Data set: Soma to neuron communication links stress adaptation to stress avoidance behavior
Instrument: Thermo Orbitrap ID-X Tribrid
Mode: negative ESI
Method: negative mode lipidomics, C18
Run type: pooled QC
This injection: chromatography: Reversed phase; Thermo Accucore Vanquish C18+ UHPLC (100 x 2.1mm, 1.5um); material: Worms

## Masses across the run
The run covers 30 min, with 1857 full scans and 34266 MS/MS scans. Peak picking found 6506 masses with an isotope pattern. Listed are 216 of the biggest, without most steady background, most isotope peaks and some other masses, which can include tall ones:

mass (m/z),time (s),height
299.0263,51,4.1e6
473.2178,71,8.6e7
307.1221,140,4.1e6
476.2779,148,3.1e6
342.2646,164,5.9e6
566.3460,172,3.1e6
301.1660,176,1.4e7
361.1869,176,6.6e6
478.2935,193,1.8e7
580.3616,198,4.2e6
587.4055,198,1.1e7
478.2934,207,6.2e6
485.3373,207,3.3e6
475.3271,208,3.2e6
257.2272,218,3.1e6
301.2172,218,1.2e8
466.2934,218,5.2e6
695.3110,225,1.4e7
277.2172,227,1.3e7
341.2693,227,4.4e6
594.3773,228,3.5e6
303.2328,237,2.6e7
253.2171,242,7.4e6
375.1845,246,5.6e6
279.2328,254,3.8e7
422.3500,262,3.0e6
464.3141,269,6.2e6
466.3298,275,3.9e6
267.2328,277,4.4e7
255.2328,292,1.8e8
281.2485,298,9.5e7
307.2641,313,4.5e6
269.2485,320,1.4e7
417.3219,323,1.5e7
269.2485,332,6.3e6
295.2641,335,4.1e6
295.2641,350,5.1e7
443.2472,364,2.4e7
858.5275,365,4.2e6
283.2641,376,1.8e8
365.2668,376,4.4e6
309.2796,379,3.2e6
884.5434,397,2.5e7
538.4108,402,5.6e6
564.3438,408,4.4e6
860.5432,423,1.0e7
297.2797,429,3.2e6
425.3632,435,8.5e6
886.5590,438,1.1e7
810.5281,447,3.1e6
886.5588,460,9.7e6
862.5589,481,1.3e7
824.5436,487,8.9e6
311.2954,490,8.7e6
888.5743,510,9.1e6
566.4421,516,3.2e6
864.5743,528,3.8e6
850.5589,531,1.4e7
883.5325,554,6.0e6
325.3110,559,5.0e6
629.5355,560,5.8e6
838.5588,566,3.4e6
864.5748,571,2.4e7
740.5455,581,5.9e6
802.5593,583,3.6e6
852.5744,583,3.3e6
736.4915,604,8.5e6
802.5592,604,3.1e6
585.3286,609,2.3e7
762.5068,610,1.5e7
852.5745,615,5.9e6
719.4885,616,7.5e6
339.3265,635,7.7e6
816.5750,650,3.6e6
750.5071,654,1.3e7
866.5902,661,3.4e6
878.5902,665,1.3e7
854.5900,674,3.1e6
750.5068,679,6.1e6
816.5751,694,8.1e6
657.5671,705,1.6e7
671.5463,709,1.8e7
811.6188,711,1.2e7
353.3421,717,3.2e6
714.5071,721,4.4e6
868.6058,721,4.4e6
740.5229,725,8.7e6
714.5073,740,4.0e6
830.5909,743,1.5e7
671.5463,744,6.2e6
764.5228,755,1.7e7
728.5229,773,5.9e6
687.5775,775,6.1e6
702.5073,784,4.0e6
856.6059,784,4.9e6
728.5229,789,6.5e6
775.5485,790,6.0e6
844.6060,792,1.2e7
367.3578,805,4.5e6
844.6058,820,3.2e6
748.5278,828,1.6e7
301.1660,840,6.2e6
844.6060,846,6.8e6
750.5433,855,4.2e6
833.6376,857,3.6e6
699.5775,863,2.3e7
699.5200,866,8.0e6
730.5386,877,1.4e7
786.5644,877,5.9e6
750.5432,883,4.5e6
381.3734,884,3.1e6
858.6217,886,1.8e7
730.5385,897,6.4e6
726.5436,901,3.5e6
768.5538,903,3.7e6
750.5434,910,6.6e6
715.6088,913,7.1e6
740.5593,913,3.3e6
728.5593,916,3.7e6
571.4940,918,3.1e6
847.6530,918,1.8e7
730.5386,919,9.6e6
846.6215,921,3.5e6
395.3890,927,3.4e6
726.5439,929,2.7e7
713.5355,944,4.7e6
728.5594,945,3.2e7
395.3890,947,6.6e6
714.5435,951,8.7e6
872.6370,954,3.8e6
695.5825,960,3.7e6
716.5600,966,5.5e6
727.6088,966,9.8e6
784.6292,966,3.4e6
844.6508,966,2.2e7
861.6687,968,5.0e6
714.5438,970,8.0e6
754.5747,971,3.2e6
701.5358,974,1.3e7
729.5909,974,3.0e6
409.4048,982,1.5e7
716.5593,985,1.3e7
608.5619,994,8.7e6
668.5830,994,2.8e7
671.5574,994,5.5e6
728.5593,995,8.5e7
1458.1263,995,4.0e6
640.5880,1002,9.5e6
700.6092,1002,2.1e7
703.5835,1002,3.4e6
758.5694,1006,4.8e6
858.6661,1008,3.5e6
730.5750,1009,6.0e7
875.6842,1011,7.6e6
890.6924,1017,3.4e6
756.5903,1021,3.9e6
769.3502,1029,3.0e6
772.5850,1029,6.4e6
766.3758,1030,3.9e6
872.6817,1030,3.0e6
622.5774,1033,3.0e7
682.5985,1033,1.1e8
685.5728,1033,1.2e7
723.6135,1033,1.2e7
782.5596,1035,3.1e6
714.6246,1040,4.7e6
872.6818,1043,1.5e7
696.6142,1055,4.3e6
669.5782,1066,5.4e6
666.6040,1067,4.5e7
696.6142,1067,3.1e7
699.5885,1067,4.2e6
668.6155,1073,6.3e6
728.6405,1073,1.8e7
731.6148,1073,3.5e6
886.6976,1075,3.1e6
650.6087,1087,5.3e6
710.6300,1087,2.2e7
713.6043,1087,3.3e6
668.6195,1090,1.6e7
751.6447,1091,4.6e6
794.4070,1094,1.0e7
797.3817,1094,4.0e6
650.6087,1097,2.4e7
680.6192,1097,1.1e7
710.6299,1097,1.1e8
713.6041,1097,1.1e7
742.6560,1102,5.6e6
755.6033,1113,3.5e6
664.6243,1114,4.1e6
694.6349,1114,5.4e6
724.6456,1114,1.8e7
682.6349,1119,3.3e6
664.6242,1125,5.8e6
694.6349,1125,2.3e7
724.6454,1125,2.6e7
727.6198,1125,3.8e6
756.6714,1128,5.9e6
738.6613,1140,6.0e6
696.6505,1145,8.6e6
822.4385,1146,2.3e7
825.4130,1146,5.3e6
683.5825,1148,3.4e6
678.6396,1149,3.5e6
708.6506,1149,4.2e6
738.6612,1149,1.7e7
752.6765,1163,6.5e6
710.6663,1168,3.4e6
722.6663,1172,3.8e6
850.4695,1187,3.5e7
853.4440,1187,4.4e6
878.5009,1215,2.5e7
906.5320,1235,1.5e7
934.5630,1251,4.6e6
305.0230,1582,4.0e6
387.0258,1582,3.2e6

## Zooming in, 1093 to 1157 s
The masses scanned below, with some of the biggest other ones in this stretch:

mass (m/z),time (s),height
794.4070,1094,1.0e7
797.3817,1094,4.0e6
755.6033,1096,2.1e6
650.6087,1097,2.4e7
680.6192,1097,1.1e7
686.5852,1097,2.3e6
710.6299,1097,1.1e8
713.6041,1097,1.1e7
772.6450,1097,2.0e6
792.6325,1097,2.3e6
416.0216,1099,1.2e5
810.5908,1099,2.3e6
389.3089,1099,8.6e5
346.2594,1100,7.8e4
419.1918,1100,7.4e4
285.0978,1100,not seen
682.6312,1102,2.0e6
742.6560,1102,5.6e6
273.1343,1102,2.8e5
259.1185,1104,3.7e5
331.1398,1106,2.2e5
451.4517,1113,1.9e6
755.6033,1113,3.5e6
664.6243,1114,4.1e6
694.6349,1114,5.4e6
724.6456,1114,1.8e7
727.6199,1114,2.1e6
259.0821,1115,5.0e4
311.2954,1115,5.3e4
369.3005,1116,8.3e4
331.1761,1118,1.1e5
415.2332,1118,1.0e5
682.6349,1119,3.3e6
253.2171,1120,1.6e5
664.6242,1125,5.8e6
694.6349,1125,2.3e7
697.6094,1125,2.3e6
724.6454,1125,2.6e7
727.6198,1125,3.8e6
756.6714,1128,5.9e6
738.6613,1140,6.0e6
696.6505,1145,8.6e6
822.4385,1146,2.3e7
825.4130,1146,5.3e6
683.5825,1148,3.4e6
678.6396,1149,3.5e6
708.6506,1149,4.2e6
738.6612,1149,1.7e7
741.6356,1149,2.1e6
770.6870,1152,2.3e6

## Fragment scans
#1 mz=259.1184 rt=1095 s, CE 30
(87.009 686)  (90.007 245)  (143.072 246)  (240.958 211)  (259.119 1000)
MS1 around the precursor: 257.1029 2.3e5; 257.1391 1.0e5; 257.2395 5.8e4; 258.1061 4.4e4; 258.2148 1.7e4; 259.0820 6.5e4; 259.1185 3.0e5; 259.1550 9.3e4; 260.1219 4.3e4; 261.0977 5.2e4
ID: Ion formula C12H19O6-; adduct and structure open.
Peaks: 87.009 C3H3O3-; 143.072 C7H11O3-; 259.119 precursor

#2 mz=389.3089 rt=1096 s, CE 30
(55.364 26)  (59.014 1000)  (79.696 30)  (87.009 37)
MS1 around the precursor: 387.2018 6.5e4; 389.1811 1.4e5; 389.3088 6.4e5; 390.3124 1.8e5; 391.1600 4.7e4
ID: Best ion formula, uncertain: C22H45O3S-. This scan alone may not settle the call.
Peaks: 59.014 C2H3O2-

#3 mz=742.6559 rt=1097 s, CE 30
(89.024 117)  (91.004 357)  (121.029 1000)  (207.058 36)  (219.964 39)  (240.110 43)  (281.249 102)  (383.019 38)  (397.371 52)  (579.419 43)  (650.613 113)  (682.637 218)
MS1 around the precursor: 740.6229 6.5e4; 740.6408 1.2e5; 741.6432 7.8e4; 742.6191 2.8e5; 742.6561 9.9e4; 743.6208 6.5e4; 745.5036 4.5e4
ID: Lipid Cer 42:0;O4 (C42H85NO5, [M+CH3COO]-); chains and positions are not fixed.
Peaks: 89.024 C3H5O3-; 91.004 C2H3O4-; 121.029 C7H5O2-; 281.249 C18H33O2-; 682.637 C42H84NO5-

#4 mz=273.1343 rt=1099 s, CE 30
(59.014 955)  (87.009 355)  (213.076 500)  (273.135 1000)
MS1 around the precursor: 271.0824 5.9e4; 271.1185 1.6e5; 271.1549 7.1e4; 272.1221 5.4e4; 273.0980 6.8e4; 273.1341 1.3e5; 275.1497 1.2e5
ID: Ion formula C13H21O6-; adduct and structure open.
Peaks: 59.014 C2H3O2-; 87.009 C3H3O3-; 213.076 C10H13O5-; 273.135 precursor

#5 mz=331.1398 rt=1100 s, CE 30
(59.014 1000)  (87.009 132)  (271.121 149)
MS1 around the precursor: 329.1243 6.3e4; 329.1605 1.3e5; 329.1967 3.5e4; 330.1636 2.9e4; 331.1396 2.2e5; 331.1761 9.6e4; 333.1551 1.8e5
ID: Ion formula C15H23O8-; adduct and structure open.
Peaks: 59.014 C2H3O2-; 87.009 C3H3O3-

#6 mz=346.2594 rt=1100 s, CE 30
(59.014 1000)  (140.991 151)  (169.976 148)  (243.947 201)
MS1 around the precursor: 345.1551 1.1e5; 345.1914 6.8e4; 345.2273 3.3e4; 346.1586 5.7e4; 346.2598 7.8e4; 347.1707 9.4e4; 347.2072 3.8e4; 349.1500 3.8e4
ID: Ion formula C18H36NO5-; adduct and structure open.
Peaks: 59.014 C2H3O2-

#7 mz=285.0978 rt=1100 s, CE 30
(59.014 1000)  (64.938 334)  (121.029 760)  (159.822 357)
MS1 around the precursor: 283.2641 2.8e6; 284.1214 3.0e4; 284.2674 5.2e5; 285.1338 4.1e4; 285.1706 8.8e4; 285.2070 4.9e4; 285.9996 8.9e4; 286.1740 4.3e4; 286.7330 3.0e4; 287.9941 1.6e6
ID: C13H17O7-; most likely C13H18O7 as [M-H]-. No structure assigned.
Peaks: 59.014 C2H3O2-; 121.029 C7H5O2-

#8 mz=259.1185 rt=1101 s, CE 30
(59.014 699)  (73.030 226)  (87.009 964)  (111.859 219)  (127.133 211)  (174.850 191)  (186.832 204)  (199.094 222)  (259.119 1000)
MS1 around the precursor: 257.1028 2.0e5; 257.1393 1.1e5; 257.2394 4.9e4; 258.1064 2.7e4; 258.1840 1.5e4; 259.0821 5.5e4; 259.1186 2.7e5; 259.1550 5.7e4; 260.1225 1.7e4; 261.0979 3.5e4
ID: Ion formula C12H19O6-; adduct and structure open.
Peaks: 59.014 C2H3O2-; 73.030 C3H5O2-; 87.009 C3H3O3-; 259.119 precursor

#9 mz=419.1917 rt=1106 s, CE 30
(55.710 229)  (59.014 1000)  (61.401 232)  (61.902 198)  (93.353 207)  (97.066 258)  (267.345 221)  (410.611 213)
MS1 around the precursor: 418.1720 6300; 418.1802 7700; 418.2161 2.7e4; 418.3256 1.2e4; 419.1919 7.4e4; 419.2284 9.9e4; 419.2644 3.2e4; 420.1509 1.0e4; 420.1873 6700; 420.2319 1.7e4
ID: Best ion formula, uncertain: C19H31O10-. Much of the strong signal is not assigned to this ion. The spectrum may be mixed.

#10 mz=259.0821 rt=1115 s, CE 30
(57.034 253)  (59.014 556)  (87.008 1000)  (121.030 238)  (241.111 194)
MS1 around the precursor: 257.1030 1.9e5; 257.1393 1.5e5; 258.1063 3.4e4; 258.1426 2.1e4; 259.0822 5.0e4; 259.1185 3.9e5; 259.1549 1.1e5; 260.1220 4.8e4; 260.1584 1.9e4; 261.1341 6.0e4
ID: C11H15O7-; most likely C11H16O7 as [M-H]-. No structure assigned. The spectrum may be mixed.
Chance of each structure for C11H16O7 [M-H]-: CC(=O)C1(O)OC(C)C(O)(C(C)=O)C1(O)C(C)=O (0.18); CC(=O)OC1C(C)OC(O)(C(C)=O)C1(O)C(C)=O (0.11); none of these (0.71)
Peaks: 57.034 C3H5O-; 59.014 C2H3O2-; 87.008 C3H3O3-; 121.030 C7H5O2-

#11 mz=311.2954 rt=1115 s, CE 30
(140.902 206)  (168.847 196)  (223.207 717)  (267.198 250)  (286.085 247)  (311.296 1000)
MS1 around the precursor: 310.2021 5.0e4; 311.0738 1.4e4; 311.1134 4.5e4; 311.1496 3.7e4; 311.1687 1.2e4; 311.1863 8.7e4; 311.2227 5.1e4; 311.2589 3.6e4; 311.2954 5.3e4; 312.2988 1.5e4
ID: Best ion formula, uncertain: C20H39O2-. The spectrum may be mixed.

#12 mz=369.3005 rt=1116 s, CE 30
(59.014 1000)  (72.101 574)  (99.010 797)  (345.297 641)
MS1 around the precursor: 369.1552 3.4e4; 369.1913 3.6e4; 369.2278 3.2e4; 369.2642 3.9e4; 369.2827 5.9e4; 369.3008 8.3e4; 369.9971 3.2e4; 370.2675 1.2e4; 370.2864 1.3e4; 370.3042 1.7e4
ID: C22H41O4-; most likely C22H42O4 as [M-H]-. No structure assigned. This scan alone may not settle the call. The spectrum may be mixed.
Peaks: 59.014 C2H3O2-; 99.010 C4H3O3-

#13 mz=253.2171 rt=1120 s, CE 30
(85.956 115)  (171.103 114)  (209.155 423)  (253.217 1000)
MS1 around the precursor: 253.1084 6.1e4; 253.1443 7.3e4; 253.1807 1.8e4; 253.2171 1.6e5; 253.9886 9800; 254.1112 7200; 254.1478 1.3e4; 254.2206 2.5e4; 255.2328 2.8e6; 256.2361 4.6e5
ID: Ion formula C16H29O2-; adduct and structure open. May be an in-source fragment.
Peaks: 209.155 C13H21O2-; 253.217 precursor

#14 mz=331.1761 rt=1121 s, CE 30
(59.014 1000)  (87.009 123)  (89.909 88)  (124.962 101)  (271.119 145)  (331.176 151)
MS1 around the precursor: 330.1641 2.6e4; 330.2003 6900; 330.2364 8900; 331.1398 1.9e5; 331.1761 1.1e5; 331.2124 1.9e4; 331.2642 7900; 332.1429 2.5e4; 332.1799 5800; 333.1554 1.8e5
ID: Ion formula C16H27O7-; adduct and structure open.
Peaks: 59.014 C2H3O2-; 87.009 C3H3O3-; 271.119 C13H19O6-; 331.176 precursor

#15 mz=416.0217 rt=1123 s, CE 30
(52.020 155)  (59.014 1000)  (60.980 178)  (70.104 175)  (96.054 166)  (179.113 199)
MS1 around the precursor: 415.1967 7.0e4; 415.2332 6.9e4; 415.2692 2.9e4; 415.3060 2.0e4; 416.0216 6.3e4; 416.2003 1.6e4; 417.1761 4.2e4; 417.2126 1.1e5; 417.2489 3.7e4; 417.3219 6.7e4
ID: No confident formula. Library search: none. The spectrum may be mixed.

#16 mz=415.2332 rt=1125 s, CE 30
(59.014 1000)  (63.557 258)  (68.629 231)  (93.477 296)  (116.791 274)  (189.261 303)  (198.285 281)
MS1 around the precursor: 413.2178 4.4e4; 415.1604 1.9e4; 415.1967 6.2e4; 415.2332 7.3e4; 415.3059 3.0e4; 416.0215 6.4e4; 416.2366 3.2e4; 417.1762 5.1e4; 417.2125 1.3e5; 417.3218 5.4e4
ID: Ion formula C21H35O8-; adduct and structure open. This scan alone may not settle the call. Much of the strong signal is not assigned to this ion. The spectrum may be mixed.

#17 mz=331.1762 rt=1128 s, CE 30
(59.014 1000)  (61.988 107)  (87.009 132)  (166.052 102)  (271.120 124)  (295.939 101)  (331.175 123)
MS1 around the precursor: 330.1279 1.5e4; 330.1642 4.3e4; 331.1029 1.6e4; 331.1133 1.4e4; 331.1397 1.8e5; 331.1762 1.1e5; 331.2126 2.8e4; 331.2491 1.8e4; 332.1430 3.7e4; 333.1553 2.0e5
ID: Ion formula C16H27O7-; adduct and structure open.
Peaks: 59.014 C2H3O2-; 87.009 C3H3O3-; 331.175 precursor

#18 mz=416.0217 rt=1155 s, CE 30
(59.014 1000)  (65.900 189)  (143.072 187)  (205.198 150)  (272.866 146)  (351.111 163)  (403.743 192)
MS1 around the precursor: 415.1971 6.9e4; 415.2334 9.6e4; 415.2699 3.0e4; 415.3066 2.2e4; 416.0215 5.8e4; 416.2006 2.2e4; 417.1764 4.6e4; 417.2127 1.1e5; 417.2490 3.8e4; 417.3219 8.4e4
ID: Formula candidates: C14H14N3O8S2- 0.11. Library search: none. The spectrum may be mixed.

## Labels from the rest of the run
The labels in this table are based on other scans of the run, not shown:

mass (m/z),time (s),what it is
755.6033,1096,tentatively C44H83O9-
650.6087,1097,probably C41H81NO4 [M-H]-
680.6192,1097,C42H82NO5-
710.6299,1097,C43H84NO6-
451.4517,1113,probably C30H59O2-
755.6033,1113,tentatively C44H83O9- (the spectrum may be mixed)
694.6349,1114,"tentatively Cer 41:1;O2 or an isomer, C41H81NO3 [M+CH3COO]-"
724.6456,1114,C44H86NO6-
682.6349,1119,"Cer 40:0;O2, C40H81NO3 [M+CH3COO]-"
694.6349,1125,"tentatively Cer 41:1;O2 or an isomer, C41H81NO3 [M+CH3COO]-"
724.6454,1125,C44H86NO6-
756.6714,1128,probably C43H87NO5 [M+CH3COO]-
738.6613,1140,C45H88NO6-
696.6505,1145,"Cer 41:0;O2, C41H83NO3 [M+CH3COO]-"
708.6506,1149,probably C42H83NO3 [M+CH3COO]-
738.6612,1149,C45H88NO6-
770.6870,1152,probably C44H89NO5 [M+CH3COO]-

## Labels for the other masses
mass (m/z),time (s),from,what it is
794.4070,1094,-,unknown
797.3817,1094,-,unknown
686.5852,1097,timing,probably [M+Cl]- of the molecule that gives 650.6087 (C41H81NO4)
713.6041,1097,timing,probably [M+NO3]- of the molecule that gives 650.6087 (C41H81NO4)
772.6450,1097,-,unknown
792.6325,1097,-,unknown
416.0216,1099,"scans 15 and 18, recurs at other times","unknown (perhaps background, or a peak's tail)"
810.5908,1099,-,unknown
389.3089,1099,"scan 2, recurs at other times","tentatively C22H45O3S- (perhaps background, or a peak's tail)"
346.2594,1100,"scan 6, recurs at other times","C18H36NO5- (perhaps background, or a peak's tail)"
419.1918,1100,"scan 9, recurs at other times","tentatively C19H31O10- (the spectrum may be mixed) (perhaps background, or a peak's tail)"
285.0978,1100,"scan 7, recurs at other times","probably C13H18O7 [M-H]- (not in the survey scan, so doubtful) (perhaps background, or a peak's tail)"
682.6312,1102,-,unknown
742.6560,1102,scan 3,"Cer 42:0;O4, C42H85NO5 [M+CH3COO]-"
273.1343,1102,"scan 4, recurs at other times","C13H21O6- (perhaps background, or a peak's tail)"
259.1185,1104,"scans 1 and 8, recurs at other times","C12H19O6- (perhaps background, or a peak's tail)"
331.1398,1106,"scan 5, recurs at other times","C15H23O8- (perhaps background, or a peak's tail)"
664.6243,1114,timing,probably [M-H]- of the molecule that gives 724.6456 (C42H83NO4)
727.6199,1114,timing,probably [M+NO3]- of the molecule that gives 724.6456 (C42H83NO4)
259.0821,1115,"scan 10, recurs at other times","probably C11H16O7 [M-H]- (the spectrum may be mixed) (perhaps background, or a peak's tail)"
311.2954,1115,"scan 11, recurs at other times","tentatively C20H39O2- (the spectrum may be mixed) (perhaps background, or a peak's tail)"
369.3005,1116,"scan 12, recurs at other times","probably C22H42O4 [M-H]- (the spectrum may be mixed) (perhaps background, or a peak's tail)"
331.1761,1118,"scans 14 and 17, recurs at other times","C16H27O7- (perhaps background, or a peak's tail)"
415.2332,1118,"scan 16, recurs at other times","probably C21H35O8- (the spectrum may be mixed) (perhaps background, or a peak's tail)"
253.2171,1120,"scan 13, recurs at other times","C16H29O2- (perhaps background, or a peak's tail)"
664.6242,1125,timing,probably [M-H]- of the molecule that gives 724.6454 (C42H83NO4)
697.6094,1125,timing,probably [M+NO3]- of the molecule that gives 694.6349 (tentatively Cer 41:1;O2 or an isomer)
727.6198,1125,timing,probably [M+NO3]- of the molecule that gives 724.6454 (C42H83NO4)
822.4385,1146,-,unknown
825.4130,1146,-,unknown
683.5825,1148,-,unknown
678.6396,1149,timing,probably [M-H]- of the molecule that gives 738.6612 (C43H85NO4)
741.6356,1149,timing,probably [M+NO3]- of the molecule that gives 738.6612 (C43H85NO4)

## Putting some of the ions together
- At 1097 s, 3 masses probably come from one molecule, C41H81NO4: 650.6087 [M-H]-, 686.5852 [M+Cl]- and 713.6041 [M+NO3]-.
- At 1114 s, 3 masses probably come from one molecule, C42H83NO4: 724.6456 [M+CH3COO]-, 664.6243 [M-H]- and 727.6199 [M+NO3]-.
- At 1125 s, 2 masses probably come from one molecule, tentatively Cer 41:1;O2 or an isomer (C41H81NO3): 694.6349 [M+CH3COO]- and 697.6094 [M+NO3]-.
- At 1125 s, 3 masses probably come from one molecule, C42H83NO4: 724.6454 [M+CH3COO]-, 664.6242 [M-H]- and 727.6198 [M+NO3]-.
- At 1149 s, 3 masses probably come from one molecule, C43H85NO4: 738.6612 [M+CH3COO]-, 678.6396 [M-H]- and 741.6356 [M+NO3]-.